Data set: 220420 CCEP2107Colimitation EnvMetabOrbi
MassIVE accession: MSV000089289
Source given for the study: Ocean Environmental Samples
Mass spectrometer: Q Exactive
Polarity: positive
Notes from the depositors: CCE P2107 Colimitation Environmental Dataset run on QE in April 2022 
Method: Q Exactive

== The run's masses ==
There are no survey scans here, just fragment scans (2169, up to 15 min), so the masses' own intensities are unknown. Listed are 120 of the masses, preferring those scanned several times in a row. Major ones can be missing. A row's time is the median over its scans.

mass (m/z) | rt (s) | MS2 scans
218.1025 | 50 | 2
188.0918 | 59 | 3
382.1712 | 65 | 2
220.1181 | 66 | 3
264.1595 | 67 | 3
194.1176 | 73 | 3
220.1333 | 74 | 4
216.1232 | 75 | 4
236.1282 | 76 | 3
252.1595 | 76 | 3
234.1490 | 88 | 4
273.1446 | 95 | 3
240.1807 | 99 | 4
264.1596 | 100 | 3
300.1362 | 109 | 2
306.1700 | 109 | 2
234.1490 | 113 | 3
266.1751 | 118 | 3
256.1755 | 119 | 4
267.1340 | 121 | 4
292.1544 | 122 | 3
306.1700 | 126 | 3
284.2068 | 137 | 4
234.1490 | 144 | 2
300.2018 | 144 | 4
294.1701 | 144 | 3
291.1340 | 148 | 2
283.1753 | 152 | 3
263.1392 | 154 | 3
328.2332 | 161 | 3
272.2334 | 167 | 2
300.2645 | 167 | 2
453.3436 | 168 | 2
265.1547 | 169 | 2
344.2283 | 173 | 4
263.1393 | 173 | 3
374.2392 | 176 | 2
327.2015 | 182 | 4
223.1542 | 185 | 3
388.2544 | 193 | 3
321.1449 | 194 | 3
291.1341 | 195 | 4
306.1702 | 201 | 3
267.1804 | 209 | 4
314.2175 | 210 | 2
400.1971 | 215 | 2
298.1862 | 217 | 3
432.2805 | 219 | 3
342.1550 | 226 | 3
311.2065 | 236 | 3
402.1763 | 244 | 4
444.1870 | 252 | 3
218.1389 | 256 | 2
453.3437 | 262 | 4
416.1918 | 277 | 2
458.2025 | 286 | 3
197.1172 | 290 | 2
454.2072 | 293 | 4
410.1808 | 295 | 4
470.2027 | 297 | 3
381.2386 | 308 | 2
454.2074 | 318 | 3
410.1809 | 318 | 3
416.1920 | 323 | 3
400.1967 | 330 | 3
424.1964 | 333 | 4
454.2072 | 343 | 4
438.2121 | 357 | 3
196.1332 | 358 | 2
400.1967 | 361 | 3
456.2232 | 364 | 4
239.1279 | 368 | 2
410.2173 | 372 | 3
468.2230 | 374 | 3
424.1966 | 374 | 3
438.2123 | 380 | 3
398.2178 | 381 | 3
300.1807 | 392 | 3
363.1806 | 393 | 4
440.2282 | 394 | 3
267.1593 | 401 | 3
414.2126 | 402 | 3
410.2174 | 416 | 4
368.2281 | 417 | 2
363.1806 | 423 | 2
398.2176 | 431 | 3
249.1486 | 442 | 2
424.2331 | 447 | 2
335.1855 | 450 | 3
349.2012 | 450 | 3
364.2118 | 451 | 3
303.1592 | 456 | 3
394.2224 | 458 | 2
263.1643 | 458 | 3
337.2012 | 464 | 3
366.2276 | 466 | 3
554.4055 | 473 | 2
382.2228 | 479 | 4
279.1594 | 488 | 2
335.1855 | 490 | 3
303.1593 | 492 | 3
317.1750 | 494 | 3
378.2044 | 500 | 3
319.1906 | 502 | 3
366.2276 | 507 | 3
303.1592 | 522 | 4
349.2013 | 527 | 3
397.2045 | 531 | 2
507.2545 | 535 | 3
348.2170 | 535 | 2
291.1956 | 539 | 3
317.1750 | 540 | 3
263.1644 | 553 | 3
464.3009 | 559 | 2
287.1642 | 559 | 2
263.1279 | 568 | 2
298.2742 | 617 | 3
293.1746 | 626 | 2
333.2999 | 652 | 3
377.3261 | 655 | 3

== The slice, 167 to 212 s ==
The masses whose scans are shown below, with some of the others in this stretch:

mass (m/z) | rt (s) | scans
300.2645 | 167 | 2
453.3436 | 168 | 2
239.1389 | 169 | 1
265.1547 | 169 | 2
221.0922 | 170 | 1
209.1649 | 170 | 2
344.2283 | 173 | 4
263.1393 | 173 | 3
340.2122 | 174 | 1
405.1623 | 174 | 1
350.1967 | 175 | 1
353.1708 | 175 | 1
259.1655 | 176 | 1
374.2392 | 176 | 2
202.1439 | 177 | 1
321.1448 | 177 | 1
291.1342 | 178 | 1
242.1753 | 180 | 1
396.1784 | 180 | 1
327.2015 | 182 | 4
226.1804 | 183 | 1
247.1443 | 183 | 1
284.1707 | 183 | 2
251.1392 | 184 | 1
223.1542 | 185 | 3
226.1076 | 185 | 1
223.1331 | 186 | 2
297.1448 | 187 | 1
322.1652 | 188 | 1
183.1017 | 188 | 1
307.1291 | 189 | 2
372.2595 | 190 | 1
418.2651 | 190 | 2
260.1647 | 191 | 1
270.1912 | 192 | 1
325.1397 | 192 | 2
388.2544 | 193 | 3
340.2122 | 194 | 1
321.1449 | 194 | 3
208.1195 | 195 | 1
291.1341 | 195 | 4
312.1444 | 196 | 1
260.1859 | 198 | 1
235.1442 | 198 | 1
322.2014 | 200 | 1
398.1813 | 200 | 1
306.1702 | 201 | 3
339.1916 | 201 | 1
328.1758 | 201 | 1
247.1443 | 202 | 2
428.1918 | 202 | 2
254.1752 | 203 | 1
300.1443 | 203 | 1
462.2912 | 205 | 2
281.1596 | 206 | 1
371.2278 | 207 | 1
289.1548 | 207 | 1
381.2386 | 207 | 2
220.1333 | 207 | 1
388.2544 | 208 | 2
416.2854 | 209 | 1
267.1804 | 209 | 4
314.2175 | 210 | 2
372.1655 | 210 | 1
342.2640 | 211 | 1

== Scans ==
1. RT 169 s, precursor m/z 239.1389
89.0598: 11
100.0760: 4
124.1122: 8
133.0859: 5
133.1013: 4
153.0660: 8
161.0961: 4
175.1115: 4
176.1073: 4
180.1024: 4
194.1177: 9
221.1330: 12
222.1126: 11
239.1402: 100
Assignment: Ion formula C12H19N2O3+; adduct and structure open. (p = 0.99).
Annotated peaks:
- 100.0760 = C5H10NO+
- 124.1122 = C8H14N+
- 153.0660 = C7H9N2O2+ loss of C5H10O
- 161.0961 = C11H13O+ loss of CH6N2O2
- 176.1073 = C11H14NO+ loss of CH5NO2
- 180.1024 = C10H14NO2+ loss of C2H5NO
- 194.1177 = C11H16NO2+ loss of CH3NO
- 222.1126 = C12H16NO3+ loss of NH3
- 239.1402 = C12H19N2O3+ precursor

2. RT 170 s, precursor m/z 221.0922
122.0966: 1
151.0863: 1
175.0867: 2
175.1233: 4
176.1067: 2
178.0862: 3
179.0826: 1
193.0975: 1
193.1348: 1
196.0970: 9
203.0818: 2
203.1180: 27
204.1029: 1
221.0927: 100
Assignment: Tentative composition C11H13N2O3+. The call may need more than this one scan.

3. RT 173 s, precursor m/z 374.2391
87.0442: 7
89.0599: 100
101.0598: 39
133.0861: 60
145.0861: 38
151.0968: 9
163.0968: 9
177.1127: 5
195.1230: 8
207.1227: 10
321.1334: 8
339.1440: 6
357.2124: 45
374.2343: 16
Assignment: C15H36NO9+; most likely C15H32O9 as [M+NH4]+. No structure assigned. (p = 0.99).
Annotated peaks:
- 87.0442 = C4H7O2+
- 89.0599 = C4H9O2+
- 101.0598 = C5H9O2+
- 151.0968 = C6H15O4+
- 163.0968 = C7H15O4+
- 177.1127 = C8H17O4+
- 195.1230 = C8H19O5+
- 357.2124 = C15H33O9+ loss of NH3

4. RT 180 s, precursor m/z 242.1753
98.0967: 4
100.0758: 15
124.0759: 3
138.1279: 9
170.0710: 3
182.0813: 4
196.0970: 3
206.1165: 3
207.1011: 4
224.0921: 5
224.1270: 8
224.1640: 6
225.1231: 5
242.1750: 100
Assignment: C13H24NO3+; most likely C13H23NO3 as [M+H]+. No structure assigned. (p = 0.82).
Annotated peaks:
- 98.0967 = C6H12N+
- 100.0758 = C5H10NO+
- 124.0759 = C7H10NO+
- 138.1279 = C9H16N+
- 224.1640 = C13H22NO2+ loss of H2O
- 242.1750 = C13H24NO3+ precursor

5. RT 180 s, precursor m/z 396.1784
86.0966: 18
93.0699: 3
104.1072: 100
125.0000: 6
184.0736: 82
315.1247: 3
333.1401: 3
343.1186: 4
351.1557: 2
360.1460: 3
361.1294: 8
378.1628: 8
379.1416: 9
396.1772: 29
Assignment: A weak lead: LPC 8:2;O, C16H30NO8P, [M+H]+. A better scan would help confirm this. (p = 0.73).
Annotated peaks:
- 86.0966 = C5H12N+
- 104.1072 = C5H14NO+
- 125.0000 = C2H6O4P+
- 184.0736 = C5H15NO4P+
- 396.1772 = C16H31NO8P+ precursor

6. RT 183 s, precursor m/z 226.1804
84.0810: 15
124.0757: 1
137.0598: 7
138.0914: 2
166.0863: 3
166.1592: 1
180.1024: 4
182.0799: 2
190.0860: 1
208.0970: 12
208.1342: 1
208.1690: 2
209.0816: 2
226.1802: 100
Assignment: Tentative composition C13H24NO2+.

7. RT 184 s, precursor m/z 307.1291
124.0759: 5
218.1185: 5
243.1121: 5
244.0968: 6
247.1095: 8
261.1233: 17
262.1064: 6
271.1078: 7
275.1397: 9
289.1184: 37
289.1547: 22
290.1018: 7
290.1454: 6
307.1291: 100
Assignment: Tentative composition C15H19N2O5+. (p = 0.85).
Annotated peaks:
- 124.0759 = C7H10NO+
- 218.1185 = C13H16NO2+ loss of C2H3NO3
- 243.1121 = C14H15N2O2+ loss of CH2O2 + H2O
- 244.0968 = C14H14NO3+ loss of CH5NO2
- 261.1233 = C14H17N2O3+ loss of CH2O2
- 271.1078 = C15H15N2O3+ loss of 2 H2O
- 289.1184 = C15H17N2O4+ loss of H2O
- 290.1018 = C15H16NO5+ loss of NH3
- 307.1291 = C15H19N2O5+ precursor

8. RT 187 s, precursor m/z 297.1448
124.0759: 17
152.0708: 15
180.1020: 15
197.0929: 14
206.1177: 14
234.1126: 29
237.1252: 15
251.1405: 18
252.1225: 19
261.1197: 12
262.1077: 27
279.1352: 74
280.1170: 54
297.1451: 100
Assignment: Ion formula C14H21N2O5+; adduct and structure open. (p = 1.00).
Annotated peaks:
- 124.0759 = C7H10NO+
- 152.0708 = C8H10NO2+
- 180.1020 = C10H14NO2+
- 197.0929 = C9H13N2O3+
- 206.1177 = C12H16NO2+ loss of C2H5NO3
- 234.1126 = C13H16NO3+ loss of CH5NO2
- 252.1225 = C13H18NO4+ loss of CH3NO
- 262.1077 = C14H16NO4+ loss of H2O + NH3
- 297.1451 = C14H21N2O5+ precursor

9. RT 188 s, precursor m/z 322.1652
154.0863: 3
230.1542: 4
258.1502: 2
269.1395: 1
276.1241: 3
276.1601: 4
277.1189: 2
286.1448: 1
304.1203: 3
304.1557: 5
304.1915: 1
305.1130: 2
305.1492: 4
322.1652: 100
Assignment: C17H24NO5+; most likely C17H23NO5 as [M+H]+. No structure assigned. (p = 0.94).
Annotated peaks:
- 154.0863 = C8H12NO2+
- 230.1542 = C15H20NO+ loss of C2H4O4
- 269.1395 = C14H21O5+ loss of C3H3N
- 276.1241 = C15H18NO4+ loss of C2H6O
- 276.1601 = C16H22NO3+ loss of CH2O2
- 286.1448 = C17H20NO3+ loss of 2 H2O
- 322.1652 = C17H24NO5+ precursor

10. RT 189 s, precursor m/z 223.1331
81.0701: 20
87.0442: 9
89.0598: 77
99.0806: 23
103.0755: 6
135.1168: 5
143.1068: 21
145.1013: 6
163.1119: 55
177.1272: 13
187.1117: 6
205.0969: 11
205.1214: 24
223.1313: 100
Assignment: Precursor loses CH2O2 to 177.1272, C2H4O2 to 163.1119. Fragments with one fitting formula: 163.1119 C11H15O+, 143.1068 C8H15O2+, 135.1168 C10H15+, 103.0755 C5H11O2+, 99.0806 C6H11O+, 89.0598 C4H9O2+, 87.0442 C4H7O2+, 81.0701 C6H9+. Often a marker: 89.0598 (polyethylene glycol unit); isomers are possible. Formula: undetermined. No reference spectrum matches.

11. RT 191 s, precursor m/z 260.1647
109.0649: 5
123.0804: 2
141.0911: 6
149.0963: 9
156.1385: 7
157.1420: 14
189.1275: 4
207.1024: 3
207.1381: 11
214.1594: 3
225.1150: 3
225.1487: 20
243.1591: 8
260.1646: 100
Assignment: C16H22NO2+; most likely C16H21NO2 as [M+H]+. No structure assigned. (p = 0.80).
Annotated peaks:
- 109.0649 = C7H9O+
- 123.0804 = C8H11O+
- 141.0911 = C8H13O2+
- 149.0963 = C10H13O+
- 156.1385 = C9H18NO+
- 189.1275 = C13H17O+ loss of C3H5NO
- 207.1381 = C13H19O2+ loss of C3H3N
- 214.1594 = C15H20N+ loss of CH2O2
- 260.1646 = C16H22NO2+ precursor

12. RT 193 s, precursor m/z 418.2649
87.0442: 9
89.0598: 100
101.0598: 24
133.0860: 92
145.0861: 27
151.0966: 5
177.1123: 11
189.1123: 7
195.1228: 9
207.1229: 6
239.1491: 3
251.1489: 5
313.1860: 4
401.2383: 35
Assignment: C17H40NO10+; most likely C17H36O10 as [M+NH4]+. No structure assigned. (p = 1.00). Class: Glycerolipids.
Annotated peaks:
- 87.0442 = C4H7O2+
- 89.0598 = C4H9O2+
- 101.0598 = C5H9O2+
- 151.0966 = C6H15O4+
- 177.1123 = C8H17O4+
- 189.1123 = C9H17O4+
- 195.1228 = C8H19O5+
- 207.1229 = C9H19O5+
- 401.2383 = C17H37O10+ loss of NH3
Chance of each structure for C17H36O10 [M+NH4]+:
- OCCOCCOCCOCCOCCOCC(O)COCCOCCO (in silico), p=8%
- OCCOCCOCCOCCOCC(O)COCCOCCOCCO (in silico), p=7%
- other, p=85%

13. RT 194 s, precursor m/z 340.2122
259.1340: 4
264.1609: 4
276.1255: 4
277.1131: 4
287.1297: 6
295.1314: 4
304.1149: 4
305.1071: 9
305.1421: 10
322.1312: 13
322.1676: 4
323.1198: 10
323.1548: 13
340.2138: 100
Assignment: Tentative composition C18H30NO5+. This ion alone may not settle the call.

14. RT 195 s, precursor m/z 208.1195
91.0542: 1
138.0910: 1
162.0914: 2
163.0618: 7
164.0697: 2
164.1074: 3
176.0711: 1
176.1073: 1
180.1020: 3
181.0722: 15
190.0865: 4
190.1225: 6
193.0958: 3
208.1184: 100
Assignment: Tentative composition C9H14N5O+. The call may need more than this one scan.

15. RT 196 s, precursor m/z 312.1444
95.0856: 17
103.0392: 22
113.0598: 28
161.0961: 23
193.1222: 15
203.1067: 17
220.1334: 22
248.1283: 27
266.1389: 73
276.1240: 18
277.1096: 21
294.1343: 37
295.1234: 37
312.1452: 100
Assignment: [M+H]+ of C15H21NO6; best candidate, uncertain: Domoic acid, CC(=CC=CC(C)C(=O)O)C1CNC(C(=O)O)C1CC(=O)O. (p = 0.56).
Annotated peaks:
- 95.0856 = C7H11+
- 103.0392 = C4H7O3+
- 113.0598 = C6H9O2+
- 161.0961 = C11H13O+
- 193.1222 = C12H17O2+
- 203.1067 = C13H15O2+
- 220.1334 = C13H18NO2+ loss of C2H4O4
- 248.1283 = C14H18NO3+ loss of CH2O2 + H2O
- 266.1389 = C14H20NO4+ loss of CH2O2
- 276.1240 = C15H18NO4+ loss of 2 H2O
- 294.1343 = C15H20NO5+ loss of H2O
- 312.1452 = C15H22NO6+ precursor
Chance of each structure for C15H21NO6 [M+H]+:
- Domoic acid, CC(=CC=CC(C)C(=O)O)C1CNC(C(=O)O)C1CC(=O)O, p=56%
- other, p=44%

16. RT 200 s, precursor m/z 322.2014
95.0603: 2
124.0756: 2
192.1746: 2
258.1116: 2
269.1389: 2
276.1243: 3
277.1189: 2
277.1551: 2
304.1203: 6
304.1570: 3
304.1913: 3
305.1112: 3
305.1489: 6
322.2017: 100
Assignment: Tentative composition C18H28NO4+. The call may need more than this one scan.

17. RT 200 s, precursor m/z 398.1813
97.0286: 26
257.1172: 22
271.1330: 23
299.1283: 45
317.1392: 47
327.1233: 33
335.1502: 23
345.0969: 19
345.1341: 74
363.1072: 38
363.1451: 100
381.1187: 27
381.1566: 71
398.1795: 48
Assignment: C19H28NO8+; most likely C19H24O8 as [M+NH4]+. No structure assigned. (p = 0.96).
Annotated peaks:
- 97.0286 = C5H5O2+
- 257.1172 = C16H17O3+
- 271.1330 = C17H19O3+
- 299.1283 = C18H19O4+
- 317.1392 = C18H21O5+
- 327.1233 = C19H19O5+
- 335.1502 = C18H23O6+ loss of CH5NO2
- 345.1341 = C19H21O6+ loss of 2 H2O + NH3
- 363.1451 = C19H23O7+ loss of H2O + NH3
- 398.1795 = C19H28NO8+ precursor

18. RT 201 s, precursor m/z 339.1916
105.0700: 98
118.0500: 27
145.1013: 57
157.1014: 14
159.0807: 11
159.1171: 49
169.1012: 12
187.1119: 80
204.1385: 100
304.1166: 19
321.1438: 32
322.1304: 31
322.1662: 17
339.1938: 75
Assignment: C17H27N2O5+ fits the precursor's mass; [M+H]+ of C17H26N2O5. Structure not assigned.
Annotated peaks:
- 105.0700 = C8H9+
- 118.0500 = C4H8NO3+
- 157.1014 = C12H13+
- 159.0807 = C11H11O+
- 159.1171 = C12H15+
- 169.1012 = C13H13+
- 187.1119 = C13H15O+
- 204.1385 = C13H18NO+
- 322.1662 = C17H24NO5+ loss of NH3
- 339.1938 = C17H27N2O5+ precursor

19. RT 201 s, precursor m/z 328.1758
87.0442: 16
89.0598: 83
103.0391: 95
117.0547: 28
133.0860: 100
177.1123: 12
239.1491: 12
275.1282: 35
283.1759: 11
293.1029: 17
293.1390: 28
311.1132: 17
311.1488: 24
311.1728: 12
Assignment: C16H26NO6+; most likely C16H22O6 as [M+NH4]+. No structure assigned. (p = 1.00).
Annotated peaks:
- 87.0442 = C4H7O2+
- 89.0598 = C4H9O2+
- 103.0391 = C4H7O3+
- 117.0547 = C5H9O3+
- 177.1123 = C8H17O4+
- 239.1491 = C10H23O6+ loss of C6H3N
- 275.1282 = C16H19O4+ loss of 2 H2O + NH3
- 293.1390 = C16H21O5+ loss of H2O + NH3
- 311.1488 = C16H23O6+ loss of NH3
- 311.1728 = C16H25NO5+•

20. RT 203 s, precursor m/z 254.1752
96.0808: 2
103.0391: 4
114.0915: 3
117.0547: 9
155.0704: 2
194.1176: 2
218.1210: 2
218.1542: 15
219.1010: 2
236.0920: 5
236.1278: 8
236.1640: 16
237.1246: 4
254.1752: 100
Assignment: C14H24NO3+; most likely C14H23NO3 as [M+H]+. No structure assigned. (p = 0.79).
Annotated peaks:
- 96.0808 = C6H10N+
- 103.0391 = C4H7O3+
- 114.0915 = C6H12NO+
- 117.0547 = C5H9O3+
- 155.0704 = C8H11O3+ loss of C6H13N
- 194.1176 = C11H16NO2+ loss of C3H8O
- 218.1542 = C14H20NO+ loss of 2 H2O
- 236.1640 = C14H22NO2+ loss of H2O
- 254.1752 = C14H24NO3+ precursor

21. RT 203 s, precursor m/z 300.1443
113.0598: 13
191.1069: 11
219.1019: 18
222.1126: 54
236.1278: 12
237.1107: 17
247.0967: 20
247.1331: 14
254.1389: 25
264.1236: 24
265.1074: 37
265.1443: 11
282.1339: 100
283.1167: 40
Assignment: Ion formula C14H22NO6+; adduct and structure open. (p = 1.00).
Annotated peaks:
- 113.0598 = C6H9O2+
- 191.1069 = C12H15O2+
- 219.1019 = C13H15O3+
- 222.1126 = C12H16NO3+ loss of C2H6O3
- 236.1278 = C13H18NO3+ loss of CH2O2 + H2O
- 247.0967 = C14H15O4+ loss of 2 H2O + NH3
- 254.1389 = C13H20NO4+ loss of CH2O2
- 264.1236 = C14H18NO4+ loss of 2 H2O
- 265.1074 = C14H17O5+ loss of H2O + NH3
- 282.1339 = C14H20NO5+ loss of H2O

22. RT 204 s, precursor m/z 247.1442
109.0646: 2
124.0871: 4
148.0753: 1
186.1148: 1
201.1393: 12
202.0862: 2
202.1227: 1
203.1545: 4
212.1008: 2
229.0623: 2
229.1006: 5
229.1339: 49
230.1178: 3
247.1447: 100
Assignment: Ion formula C14H19N2O2+; adduct and structure open. (p = 0.99).
Annotated peaks:
- 201.1393 = C13H17N2+ loss of CH2O2
- 202.0862 = C12H12NO2+ loss of C2H7N
- 203.1545 = C13H19N2+ loss of CO2
- 229.1339 = C14H17N2O+ loss of H2O
- 230.1178 = C14H16NO2+ loss of NH3
- 247.1447 = C14H19N2O2+ precursor

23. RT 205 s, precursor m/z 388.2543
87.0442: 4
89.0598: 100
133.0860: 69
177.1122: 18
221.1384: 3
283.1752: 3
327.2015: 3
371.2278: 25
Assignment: [M+NH4]+ of C16H34O9: Octaethylene glycol, OCCOCCOCCOCCOCCOCCOCCOCCO. (p = 0.91). Class: Organooxygen compounds.
Annotated peaks:
- 87.0442 = C4H7O2+
- 89.0598 = C4H9O2+ (piece *CCOCCO)
- 177.1122 = C8H17O4+ (piece *CCOCCOCCOCCO)
- 371.2278 = C16H35O9+ loss of NH3
Chance of each structure for C16H34O9 [M+NH4]+:
- Octaethylene glycol, OCCOCCOCCOCCOCCOCCOCCOCCO, p=91%
- other, p=9%

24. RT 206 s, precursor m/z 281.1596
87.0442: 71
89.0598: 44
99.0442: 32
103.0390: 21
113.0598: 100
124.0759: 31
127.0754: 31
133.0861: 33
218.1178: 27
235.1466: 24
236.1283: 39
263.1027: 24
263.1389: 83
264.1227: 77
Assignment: Fragments with one fitting formula: 124.0759 C7H10NO+, 103.0390 C4H7O3+, 89.0598 C4H9O2+, 87.0442 C4H7O2+. Often a marker: 89.0598 (polyethylene glycol unit); isomers are possible. Formula: undetermined. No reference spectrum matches.

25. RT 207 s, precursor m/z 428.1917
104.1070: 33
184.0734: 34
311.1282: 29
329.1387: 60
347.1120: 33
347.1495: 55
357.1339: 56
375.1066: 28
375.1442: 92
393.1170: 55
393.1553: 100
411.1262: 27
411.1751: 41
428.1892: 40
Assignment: Precursor loses H2O + NH3 to 393.1553. Fragments with one fitting formula: 104.1070 C5H14NO+. Often a marker: 104.1070 (choline); isomers are possible. Tentative formulas, best first: C20H30NO9+ 0.46. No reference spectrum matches.

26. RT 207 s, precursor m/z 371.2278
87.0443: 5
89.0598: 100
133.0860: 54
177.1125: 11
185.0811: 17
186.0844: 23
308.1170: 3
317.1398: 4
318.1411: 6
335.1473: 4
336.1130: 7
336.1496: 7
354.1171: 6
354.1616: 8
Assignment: Elutes with scan 23, and together they fit one molecule, C16H34O9, as [M+NH4]+ there and [M+H]+ here. [M+H]+ of C16H34O9; best candidate, uncertain: Octaethylene glycol, OCCOCCOCCOCCOCCOCCOCCOCCO. (p = 0.62).
Annotated peaks:
- 87.0443 = C4H7O2+
- 89.0598 = C4H9O2+
- 177.1125 = C8H17O4+
- 185.0811 = C9H13O4+
Chance of each structure for C16H34O9 [M+H]+:
- Octaethylene glycol, OCCOCCOCCOCCOCCOCCOCCOCCO, p=62%
- other, p=38%

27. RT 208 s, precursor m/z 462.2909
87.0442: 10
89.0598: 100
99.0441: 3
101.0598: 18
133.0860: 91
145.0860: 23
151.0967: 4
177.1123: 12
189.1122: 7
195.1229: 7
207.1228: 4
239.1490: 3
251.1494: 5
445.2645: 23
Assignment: Level 3: related to the [M+NH4]+ ion of undecaethylene glycol, OCCOCCOCCOCCOCCOCCOCCOCCOCCOCCOCCO, with -C3H6O (-58.0419 Da). Formula C19H40O11, [M+NH4]+. Treat the relationship as a lead only.
Annotated peaks:
- 87.0442 = C4H7O2+
- 89.0598 = C4H9O2+
- 177.1123 = C8H17O4+
- 445.2645 = C19H41O11+ loss of NH3

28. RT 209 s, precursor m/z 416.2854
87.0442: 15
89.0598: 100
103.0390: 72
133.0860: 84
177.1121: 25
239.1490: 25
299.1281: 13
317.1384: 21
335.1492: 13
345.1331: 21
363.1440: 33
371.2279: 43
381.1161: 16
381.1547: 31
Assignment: C18H42NO9+; most likely C18H38O9 as [M+NH4]+. No structure assigned. (p = 0.89).
Annotated peaks:
- 87.0442 = C4H7O2+
- 89.0598 = C4H9O2+
- 103.0390 = C4H7O3+
- 177.1121 = C8H17O4+
- 239.1490 = C10H23O6+
- 371.2279 = C16H35O9+ loss of C2H7N

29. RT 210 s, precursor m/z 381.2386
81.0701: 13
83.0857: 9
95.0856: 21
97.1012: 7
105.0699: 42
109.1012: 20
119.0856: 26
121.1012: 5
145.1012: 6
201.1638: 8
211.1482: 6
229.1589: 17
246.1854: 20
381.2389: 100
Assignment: Tentative formulas, best first: C20H33N2O5+ 0.80. Under C20H33N2O5+: fragment formulas: 246.1854 C16H24NO+, 229.1589 C16H21O+, 201.1638 C15H21+, 119.0856 C9H11+, 109.1012 C8H13+, 105.0699 C8H9+, 97.1012 C7H13+, 95.0856 C7H11+, 83.0857 C6H11+, 81.0701 C6H9+. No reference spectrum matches.

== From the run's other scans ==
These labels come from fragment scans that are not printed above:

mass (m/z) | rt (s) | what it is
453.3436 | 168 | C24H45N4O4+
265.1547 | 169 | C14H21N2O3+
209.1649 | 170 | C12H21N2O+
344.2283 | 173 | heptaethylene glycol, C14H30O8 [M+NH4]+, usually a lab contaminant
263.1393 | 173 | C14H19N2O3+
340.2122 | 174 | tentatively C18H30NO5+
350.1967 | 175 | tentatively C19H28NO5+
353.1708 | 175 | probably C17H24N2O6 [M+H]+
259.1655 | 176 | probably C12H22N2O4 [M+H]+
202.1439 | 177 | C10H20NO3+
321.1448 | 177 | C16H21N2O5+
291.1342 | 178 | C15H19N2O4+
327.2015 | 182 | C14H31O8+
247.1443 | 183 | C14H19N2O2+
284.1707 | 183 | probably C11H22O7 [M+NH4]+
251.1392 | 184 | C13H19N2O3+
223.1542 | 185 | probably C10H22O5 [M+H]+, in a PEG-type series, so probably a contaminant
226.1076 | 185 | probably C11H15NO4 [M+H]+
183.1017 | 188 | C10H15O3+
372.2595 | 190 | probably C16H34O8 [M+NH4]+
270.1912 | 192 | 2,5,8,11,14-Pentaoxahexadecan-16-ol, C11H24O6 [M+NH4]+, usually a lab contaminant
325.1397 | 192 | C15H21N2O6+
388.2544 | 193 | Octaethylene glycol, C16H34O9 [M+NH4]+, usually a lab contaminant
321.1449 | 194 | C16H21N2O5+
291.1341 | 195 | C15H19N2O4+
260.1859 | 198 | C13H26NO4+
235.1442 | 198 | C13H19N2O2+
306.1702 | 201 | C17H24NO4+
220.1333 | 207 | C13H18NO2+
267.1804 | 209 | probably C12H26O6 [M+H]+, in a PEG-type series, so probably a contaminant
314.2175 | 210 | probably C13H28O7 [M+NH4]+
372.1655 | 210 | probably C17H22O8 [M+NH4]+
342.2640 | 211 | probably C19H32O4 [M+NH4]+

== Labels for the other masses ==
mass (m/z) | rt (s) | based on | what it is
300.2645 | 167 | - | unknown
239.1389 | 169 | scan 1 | C12H19N2O3+
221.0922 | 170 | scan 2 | tentatively C11H13N2O3+
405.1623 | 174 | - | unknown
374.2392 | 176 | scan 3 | probably C15H32O9 [M+NH4]+, in a PEG-type series, so probably a contaminant
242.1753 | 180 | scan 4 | probably C13H23NO3 [M+H]+
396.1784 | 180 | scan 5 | tentatively LPC 8:2;O, C16H30NO8P [M+H]+
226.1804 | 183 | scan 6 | tentatively C13H24NO2+
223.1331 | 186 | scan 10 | unknown
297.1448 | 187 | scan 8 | C14H21N2O5+
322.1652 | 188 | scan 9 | probably C17H23NO5 [M+H]+
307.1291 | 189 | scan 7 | tentatively C15H19N2O5+
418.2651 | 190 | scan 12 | probably C17H36O10 [M+NH4]+, in a PEG-type series, so probably a contaminant
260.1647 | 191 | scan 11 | probably C16H21NO2 [M+H]+
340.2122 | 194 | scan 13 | tentatively C18H30NO5+
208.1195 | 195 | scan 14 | tentatively C9H14N5O+
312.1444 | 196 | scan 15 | tentatively Domoic acid, C15H21NO6 [M+H]+
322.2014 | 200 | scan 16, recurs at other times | tentatively C18H28NO4+ (perhaps background, or a peak's tail)
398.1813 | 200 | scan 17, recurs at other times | probably C19H24O8 [M+NH4]+ (perhaps background, or a peak's tail)
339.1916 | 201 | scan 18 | probably C17H26N2O5 [M+H]+
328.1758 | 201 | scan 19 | probably C16H22O6 [M+NH4]+
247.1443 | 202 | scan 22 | C14H19N2O2+
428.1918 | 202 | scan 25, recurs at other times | unknown (perhaps background, or a peak's tail)
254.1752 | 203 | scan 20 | probably C14H23NO3 [M+H]+
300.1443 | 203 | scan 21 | C14H22NO6+
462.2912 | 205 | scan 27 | probably C19H40O11 [M+NH4]+, in a PEG-type series, so probably a contaminant
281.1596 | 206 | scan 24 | unknown
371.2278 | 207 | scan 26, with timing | probably [M+H]+ of the molecule that gives 388.2544 (Octaethylene glycol), usually a lab contaminant
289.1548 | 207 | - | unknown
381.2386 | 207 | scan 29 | unknown
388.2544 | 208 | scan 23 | Octaethylene glycol, C16H34O9 [M+NH4]+, usually a lab contaminant
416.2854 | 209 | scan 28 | probably C18H38O9 [M+NH4]+

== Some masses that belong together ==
- At 208 s, 2 masses probably come from one molecule, Octaethylene glycol (C16H34O9), usually a lab contaminant: 388.2544 [M+NH4]+ and 371.2278 [M+H]+.